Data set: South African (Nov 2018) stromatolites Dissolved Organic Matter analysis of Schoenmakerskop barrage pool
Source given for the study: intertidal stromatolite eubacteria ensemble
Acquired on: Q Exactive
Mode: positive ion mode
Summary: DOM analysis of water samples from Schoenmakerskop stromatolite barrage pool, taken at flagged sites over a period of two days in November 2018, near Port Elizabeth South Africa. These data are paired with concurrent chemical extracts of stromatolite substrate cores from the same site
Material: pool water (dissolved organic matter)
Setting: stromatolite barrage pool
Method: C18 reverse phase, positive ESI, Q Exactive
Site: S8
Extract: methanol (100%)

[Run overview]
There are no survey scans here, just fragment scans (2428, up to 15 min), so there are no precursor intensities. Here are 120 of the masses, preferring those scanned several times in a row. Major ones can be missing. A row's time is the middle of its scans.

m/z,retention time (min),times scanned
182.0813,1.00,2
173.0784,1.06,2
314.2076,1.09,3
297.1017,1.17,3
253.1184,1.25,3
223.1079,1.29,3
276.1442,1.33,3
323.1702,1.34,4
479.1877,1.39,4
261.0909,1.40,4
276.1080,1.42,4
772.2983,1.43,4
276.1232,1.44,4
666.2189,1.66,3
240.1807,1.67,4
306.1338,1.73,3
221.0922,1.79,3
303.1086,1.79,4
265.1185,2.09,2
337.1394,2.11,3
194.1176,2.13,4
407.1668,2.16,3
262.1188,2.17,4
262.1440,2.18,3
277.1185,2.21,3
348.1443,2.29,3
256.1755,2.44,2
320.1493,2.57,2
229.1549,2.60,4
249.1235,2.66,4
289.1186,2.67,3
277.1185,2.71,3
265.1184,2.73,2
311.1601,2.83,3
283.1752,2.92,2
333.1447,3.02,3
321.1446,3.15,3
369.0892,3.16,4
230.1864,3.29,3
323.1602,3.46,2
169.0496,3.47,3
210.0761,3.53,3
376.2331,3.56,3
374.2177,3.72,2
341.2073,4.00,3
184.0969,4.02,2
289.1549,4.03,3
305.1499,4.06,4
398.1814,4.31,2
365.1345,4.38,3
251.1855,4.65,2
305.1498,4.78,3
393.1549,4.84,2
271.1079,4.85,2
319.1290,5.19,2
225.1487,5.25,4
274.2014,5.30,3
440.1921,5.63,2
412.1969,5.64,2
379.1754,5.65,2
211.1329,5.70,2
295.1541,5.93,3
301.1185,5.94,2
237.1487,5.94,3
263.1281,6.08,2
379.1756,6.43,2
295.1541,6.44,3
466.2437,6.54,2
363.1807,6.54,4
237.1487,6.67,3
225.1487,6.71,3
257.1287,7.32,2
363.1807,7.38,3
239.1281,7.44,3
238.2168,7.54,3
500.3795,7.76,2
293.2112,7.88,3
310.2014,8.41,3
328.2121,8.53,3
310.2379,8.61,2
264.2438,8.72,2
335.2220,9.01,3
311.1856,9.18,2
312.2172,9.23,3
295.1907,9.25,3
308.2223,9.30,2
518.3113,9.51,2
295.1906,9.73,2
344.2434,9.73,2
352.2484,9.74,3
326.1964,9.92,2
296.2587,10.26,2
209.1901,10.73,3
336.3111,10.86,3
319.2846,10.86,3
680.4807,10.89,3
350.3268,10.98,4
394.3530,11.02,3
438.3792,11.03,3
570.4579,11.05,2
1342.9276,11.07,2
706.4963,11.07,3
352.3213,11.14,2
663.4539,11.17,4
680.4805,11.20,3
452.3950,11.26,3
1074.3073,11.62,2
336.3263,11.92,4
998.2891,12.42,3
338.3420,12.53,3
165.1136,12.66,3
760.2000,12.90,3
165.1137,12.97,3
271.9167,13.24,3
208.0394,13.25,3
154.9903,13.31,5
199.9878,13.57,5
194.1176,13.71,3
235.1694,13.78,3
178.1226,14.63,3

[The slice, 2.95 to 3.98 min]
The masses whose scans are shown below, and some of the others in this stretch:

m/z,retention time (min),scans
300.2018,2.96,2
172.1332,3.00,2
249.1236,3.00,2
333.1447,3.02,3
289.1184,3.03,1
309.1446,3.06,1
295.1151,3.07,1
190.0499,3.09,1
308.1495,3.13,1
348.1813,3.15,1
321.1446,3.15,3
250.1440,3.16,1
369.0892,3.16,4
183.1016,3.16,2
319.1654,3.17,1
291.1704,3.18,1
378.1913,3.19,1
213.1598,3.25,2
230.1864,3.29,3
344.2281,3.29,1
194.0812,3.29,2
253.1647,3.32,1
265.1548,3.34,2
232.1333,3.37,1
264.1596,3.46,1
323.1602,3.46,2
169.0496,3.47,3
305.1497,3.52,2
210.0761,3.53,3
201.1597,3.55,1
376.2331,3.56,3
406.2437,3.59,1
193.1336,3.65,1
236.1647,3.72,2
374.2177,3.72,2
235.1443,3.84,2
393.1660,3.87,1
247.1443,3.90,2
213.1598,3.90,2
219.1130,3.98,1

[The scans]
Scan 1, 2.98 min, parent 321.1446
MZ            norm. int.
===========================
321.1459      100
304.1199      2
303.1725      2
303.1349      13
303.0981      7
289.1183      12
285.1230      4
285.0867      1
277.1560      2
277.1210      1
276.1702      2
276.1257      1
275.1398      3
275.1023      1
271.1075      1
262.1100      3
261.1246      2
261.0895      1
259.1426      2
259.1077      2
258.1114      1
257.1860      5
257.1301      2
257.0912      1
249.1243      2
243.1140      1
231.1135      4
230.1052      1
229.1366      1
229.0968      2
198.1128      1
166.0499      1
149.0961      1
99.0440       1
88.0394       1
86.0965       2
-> Ion formula probably C16H21N2O5+.
Annotated peaks:
  321.1459 C16H21N2O5+ (precursor)
  303.1349 C16H19N2O4+ loss of H2O
  289.1183 C15H17N2O4+ loss of CH4O
  285.1230 C16H17N2O3+ loss of 2 H2O
  275.1398 C15H19N2O3+ loss of CH2O2
  275.1023 C14H15N2O4+ loss of C2H6O
  271.1075 C15H15N2O3+
  259.1077 C14H15N2O3+ loss of C2H6O2
  257.0912 C14H13N2O3+
  249.1243 C13H17N2O3+ loss of C3H4O2
  231.1135 C13H15N2O2+ loss of C3H6O3
  229.0968 C13H13N2O2+ loss of C3H8O3
  198.1128 C10H16NO3+
  166.0499 C8H8NO3+
  149.0961 C10H13O+
  99.0440 C5H7O2+
  88.0394 C3H6NO2+
  86.0965 C5H12N+

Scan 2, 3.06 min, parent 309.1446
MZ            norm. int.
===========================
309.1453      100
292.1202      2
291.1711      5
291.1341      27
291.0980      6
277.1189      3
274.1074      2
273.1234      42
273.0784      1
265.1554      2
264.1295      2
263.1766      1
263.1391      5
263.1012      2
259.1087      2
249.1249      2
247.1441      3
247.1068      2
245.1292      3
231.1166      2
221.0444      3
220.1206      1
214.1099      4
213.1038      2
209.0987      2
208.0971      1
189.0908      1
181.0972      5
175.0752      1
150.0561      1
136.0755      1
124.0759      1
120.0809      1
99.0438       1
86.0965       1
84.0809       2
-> Likely formula C15H20N2O5 ([M+H]+, ion C15H21N2O5+). This scan alone may not settle the call.
Annotated peaks:
  309.1453 C15H21N2O5+ (precursor)
  291.1341 C15H19N2O4+ loss of H2O
  277.1189 C14H17N2O4+ loss of CH4O
  273.1234 C15H17N2O3+ loss of 2 H2O
  265.1554 C14H21N2O3+ loss of CO2
  263.1391 C14H19N2O3+ loss of CH2O2
  247.1441 C14H19N2O2+ loss of CH2O3
  245.1292 C14H17N2O2+ loss of CH2O2 + H2O
  221.0444 C11H9O5+ loss of C4H12N2
  181.0972 C9H13N2O2+
  84.0809 C5H10N+

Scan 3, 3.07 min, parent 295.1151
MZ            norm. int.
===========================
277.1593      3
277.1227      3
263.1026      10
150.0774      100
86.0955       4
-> Ion formula probably C11H15N6O4+. This spectrum alone may not be enough to confirm it.
Ranked candidates for C11H14N6O4 [M+H]+:
  COC(=O)C(NC(=O)Nc1ncnc2nc[nH]c12)C(C)O (in silico): 11%
  something else: 89%
Annotated peaks:
  150.0774 C6H8N5+

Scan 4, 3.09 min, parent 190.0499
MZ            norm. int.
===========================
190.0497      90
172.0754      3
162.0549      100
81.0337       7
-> [M+H]+ of C10H7NO3, probably Kynurenic acid, O=C(O)c1cc(=O)c2ccccc2[nH]1.
Ranked candidates for C10H7NO3 [M+H]+:
  Kynurenic acid, O=C(O)c1cc(=O)c2ccccc2[nH]1: 76%
  something else: 24%
Annotated peaks:
  190.0497 C10H8NO3+ (precursor)
  162.0549 C9H8NO2+ loss of CO
  81.0337 C5H5O+

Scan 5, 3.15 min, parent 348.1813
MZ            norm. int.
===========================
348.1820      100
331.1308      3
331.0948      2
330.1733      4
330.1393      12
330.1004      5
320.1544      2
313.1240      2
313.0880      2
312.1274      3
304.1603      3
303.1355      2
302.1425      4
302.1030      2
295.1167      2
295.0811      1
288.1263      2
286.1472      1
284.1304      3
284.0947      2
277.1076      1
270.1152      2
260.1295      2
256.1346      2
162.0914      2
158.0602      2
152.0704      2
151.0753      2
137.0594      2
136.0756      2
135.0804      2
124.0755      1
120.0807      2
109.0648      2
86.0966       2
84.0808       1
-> Low-mass fragments fit 152.0704 C8H10NO2+, 151.0753 C9H11O2+, 136.0756 C8H10NO+, 135.0804 C9H11O+, 124.0755 C7H10NO+, 120.0807 C8H10N+, 109.0648 C7H9O+, 86.0966 C5H12N+, 84.0808 C5H10N+. Commonly read as 136.0756 (tyrosine immonium), 86.0966 (leucine or isoleucine immonium), though other structures fit.

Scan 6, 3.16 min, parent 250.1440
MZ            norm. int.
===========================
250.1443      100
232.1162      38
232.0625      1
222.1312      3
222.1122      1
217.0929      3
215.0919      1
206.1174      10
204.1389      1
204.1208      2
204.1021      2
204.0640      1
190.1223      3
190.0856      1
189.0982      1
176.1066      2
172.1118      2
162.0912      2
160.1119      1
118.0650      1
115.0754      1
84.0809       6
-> The ion is C14H20NO3+. Another ion of the same compound would help confirm this.

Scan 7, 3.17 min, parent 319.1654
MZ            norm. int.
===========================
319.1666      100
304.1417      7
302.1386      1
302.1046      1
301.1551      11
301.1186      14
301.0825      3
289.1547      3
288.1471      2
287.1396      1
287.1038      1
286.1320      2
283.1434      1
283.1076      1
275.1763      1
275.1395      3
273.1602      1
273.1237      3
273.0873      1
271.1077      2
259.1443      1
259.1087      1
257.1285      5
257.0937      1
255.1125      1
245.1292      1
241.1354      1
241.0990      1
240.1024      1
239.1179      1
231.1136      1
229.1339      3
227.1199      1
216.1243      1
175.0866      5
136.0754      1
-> Ion formula probably C17H23N2O4+.
Annotated peaks:
  319.1666 C17H23N2O4+ (precursor)
  304.1417 C16H20N2O4+•
  302.1386 C17H20NO4+ loss of NH3
  301.1551 C17H21N2O3+ loss of H2O
  289.1547 C16H21N2O3+ loss of CH2O
  288.1471 C16H20N2O3+•
  287.1396 C16H19N2O3+ loss of CH4O
  286.1320 C16H18N2O3+•
  283.1434 C17H19N2O2+ loss of 2 H2O
  275.1763 C16H23N2O2+ loss of CO2
  275.1395 C15H19N2O3+ loss of C2H4O
  273.1602 C16H21N2O2+ loss of CH2O2
  273.1237 C15H17N2O3+ loss of C2H6O
  271.1077 C15H15N2O3+
  259.1443 C15H19N2O2+ loss of C2H4O2
  257.1285 C15H17N2O2+ loss of C2H6O2
  255.1125 C15H15N2O2+
  245.1292 C14H17N2O2+ loss of C3H6O2
  240.1024 C15H14NO2+
  239.1179 C15H15N2O+
  231.1136 C13H15N2O2+ loss of C4H8O2
  229.1339 C14H17N2O+ loss of C3H6O3
  175.0866 C10H11N2O+
  136.0754 C8H10NO+

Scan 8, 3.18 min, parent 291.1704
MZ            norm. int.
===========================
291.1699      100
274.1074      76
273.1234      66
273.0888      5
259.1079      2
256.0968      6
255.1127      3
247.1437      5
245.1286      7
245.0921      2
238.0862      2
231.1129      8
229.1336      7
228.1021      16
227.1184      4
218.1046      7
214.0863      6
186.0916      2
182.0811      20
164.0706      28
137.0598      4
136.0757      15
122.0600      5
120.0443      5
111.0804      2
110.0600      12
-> Low-mass fragments fit 136.0757 C8H10NO+, 122.0600 C7H8NO+, 110.0600 C6H8NO+. Commonly read as 136.0757 (tyrosine immonium), though other structures fit.

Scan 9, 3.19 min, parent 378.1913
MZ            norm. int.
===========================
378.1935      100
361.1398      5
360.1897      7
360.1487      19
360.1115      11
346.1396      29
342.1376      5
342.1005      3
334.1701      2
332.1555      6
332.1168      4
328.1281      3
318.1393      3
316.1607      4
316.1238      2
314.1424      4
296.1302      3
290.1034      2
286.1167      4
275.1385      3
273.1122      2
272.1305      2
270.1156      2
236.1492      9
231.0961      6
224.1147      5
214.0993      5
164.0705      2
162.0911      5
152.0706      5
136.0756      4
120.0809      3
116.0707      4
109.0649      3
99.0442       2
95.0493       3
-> Low-mass fragments fit 152.0706 C8H10NO2+, 136.0756 C8H10NO+, 120.0809 C8H10N+, 116.0707 C5H10NO2+, 109.0649 C7H9O+, 99.0442 C5H7O2+, 95.0493 C6H7O+.

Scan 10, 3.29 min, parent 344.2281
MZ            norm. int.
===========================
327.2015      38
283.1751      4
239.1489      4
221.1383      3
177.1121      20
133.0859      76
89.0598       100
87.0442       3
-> [M+NH4]+ of C14H30O8, probably heptaethylene glycol, OCCOCCOCCOCCOCCOCCOCCO.
Ranked candidates for C14H30O8 [M+NH4]+:
  heptaethylene glycol, OCCOCCOCCOCCOCCOCCOCCO: 80%
  something else: 20%
Annotated peaks:
  327.2015 C14H31O8+ loss of NH3
  177.1121 C8H17O4+
  89.0598 C4H9O2+

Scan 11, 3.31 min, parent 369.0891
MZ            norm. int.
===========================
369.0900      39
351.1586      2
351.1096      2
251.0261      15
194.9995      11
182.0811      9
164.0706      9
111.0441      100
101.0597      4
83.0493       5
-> Ranked ion formulas (unconfirmed): C10H17N4O11+ 0.46. Low-mass fragments fit 111.0441 C6H7O2+.

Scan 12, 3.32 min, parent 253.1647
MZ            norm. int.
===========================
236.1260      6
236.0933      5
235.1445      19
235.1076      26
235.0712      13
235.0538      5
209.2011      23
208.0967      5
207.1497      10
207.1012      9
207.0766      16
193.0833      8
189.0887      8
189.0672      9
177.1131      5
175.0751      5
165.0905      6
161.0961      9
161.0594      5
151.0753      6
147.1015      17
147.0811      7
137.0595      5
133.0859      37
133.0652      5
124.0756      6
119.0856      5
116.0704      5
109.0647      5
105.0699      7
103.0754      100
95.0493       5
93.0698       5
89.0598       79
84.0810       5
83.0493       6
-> Ranked ion formulas (unconfirmed): C11H25O6+ 0.49. Low-mass fragments fit 147.1015 C7H15O3+, 124.0756 C7H10NO+, 103.0754 C5H11O2+, 89.0598 C4H9O2+. Commonly read as 89.0598 (polyethylene glycol unit), though other structures fit.

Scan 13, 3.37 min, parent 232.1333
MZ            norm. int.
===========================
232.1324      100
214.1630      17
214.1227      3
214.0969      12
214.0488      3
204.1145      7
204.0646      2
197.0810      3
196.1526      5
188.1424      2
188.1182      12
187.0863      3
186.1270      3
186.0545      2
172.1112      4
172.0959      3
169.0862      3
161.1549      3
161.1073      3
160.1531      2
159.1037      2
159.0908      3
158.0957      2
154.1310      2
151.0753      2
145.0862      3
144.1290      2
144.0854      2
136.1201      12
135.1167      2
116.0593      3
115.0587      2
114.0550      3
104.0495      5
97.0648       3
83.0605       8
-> The ion is C14H18NO2+. This scan alone may not settle the call.

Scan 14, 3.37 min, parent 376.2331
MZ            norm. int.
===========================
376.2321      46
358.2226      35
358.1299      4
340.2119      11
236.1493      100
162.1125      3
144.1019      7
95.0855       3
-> Tentatively the lipid LDGTS 8:1;O (C18H33NO7, [M+H]+).
Annotated peaks:
  376.2321 C18H34NO7+ (precursor)
  358.2226 C18H32NO6+ loss of H2O
  340.2119 C18H30NO5+ loss of 2 H2O
  236.1493 C10H22NO5+
  144.1019 C7H14NO2+

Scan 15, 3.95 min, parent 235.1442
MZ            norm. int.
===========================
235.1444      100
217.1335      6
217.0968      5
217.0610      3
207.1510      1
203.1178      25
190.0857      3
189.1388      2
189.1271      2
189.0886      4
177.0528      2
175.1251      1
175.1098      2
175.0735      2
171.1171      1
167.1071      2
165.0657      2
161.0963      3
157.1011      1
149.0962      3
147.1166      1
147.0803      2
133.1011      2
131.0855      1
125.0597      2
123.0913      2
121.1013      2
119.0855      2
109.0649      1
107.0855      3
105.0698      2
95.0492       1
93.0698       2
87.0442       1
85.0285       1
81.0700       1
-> Ion formula probably C13H19N2O2+.
Annotated peaks:
  235.1444 C13H19N2O2+ (precursor)
  217.1335 C13H17N2O+ loss of H2O
  203.1178 C12H15N2O+ loss of CH4O
  190.0857 C11H12NO2+ loss of C2H7N
  189.1388 C12H17N2+ loss of CH2O2
  167.1071 C10H15O2+ loss of C3H4N2
  165.0657 C8H9N2O2+ loss of C5H10
  161.0963 C11H13O+ loss of C2H6N2O
  157.1011 C12H13+ loss of CH6N2O2
  149.0962 C10H13O+ loss of C3H6N2O
  147.1166 C11H15+ loss of C2H4N2O2
  147.0803 C10H11O+ loss of C3H8N2O
  131.0855 C10H11+
  125.0597 C7H9O2+
  123.0913 C7H11N2+
  119.0855 C9H11+
  109.0649 C7H9O+
  107.0855 C8H11+
  105.0698 C8H9+
  95.0492 C6H7O+
  93.0698 C7H9+
  87.0442 C4H7O2+
  85.0285 C4H5O2+
  81.0700 C6H9+

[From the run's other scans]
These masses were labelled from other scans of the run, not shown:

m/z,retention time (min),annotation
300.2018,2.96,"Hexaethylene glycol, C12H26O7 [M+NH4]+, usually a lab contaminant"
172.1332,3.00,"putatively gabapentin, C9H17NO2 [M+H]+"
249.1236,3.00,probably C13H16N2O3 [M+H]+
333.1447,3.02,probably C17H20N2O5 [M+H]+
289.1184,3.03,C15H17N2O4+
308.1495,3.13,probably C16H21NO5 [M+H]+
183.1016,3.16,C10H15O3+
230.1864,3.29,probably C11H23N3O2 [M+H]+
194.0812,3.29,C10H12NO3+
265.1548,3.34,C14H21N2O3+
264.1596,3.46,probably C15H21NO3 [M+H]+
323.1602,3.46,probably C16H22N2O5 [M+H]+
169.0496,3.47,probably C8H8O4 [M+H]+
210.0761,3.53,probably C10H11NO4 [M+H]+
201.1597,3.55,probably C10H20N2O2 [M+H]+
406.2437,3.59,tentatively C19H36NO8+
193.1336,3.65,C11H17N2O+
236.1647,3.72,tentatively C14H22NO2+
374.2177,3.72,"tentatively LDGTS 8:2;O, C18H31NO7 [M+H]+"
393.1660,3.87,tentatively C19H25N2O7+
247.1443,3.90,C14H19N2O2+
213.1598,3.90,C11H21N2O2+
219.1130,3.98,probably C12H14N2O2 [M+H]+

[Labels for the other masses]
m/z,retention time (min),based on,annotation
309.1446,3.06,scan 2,probably C15H20N2O5 [M+H]+
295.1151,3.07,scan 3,tentatively C11H15N6O4+
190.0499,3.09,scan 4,"likely Kynurenic acid, C10H7NO3 [M+H]+"
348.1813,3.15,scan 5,unknown
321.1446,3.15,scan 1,tentatively C16H21N2O5+
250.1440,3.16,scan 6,probably C14H20NO3+
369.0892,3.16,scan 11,unknown
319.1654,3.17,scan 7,tentatively C17H23N2O4+
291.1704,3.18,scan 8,unknown
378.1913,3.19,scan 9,unknown
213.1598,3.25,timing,probably [M+H-NH3]+ of the molecule that gives 230.1864 (C11H23N3O2)
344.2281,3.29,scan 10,"likely heptaethylene glycol, C14H30O8 [M+NH4]+, usually a lab contaminant"
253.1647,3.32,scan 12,unknown
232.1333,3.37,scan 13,probably C14H18NO2+
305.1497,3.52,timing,probably [M+H-H2O]+ of the molecule that gives 323.1602 (C16H22N2O5)
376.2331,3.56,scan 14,"tentatively LDGTS 8:1;O, C18H33NO7 [M+H]+"
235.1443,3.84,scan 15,tentatively C13H19N2O2+

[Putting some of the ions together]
- At 3.29 min, 2 masses probably come from one molecule, C11H23N3O2: 230.1864 [M+H]+ and 213.1598 [M+H-NH3]+.
- At 3.46 min, 2 masses probably come from one molecule, C16H22N2O5: 323.1602 [M+H]+ and 305.1497 [M+H-H2O]+.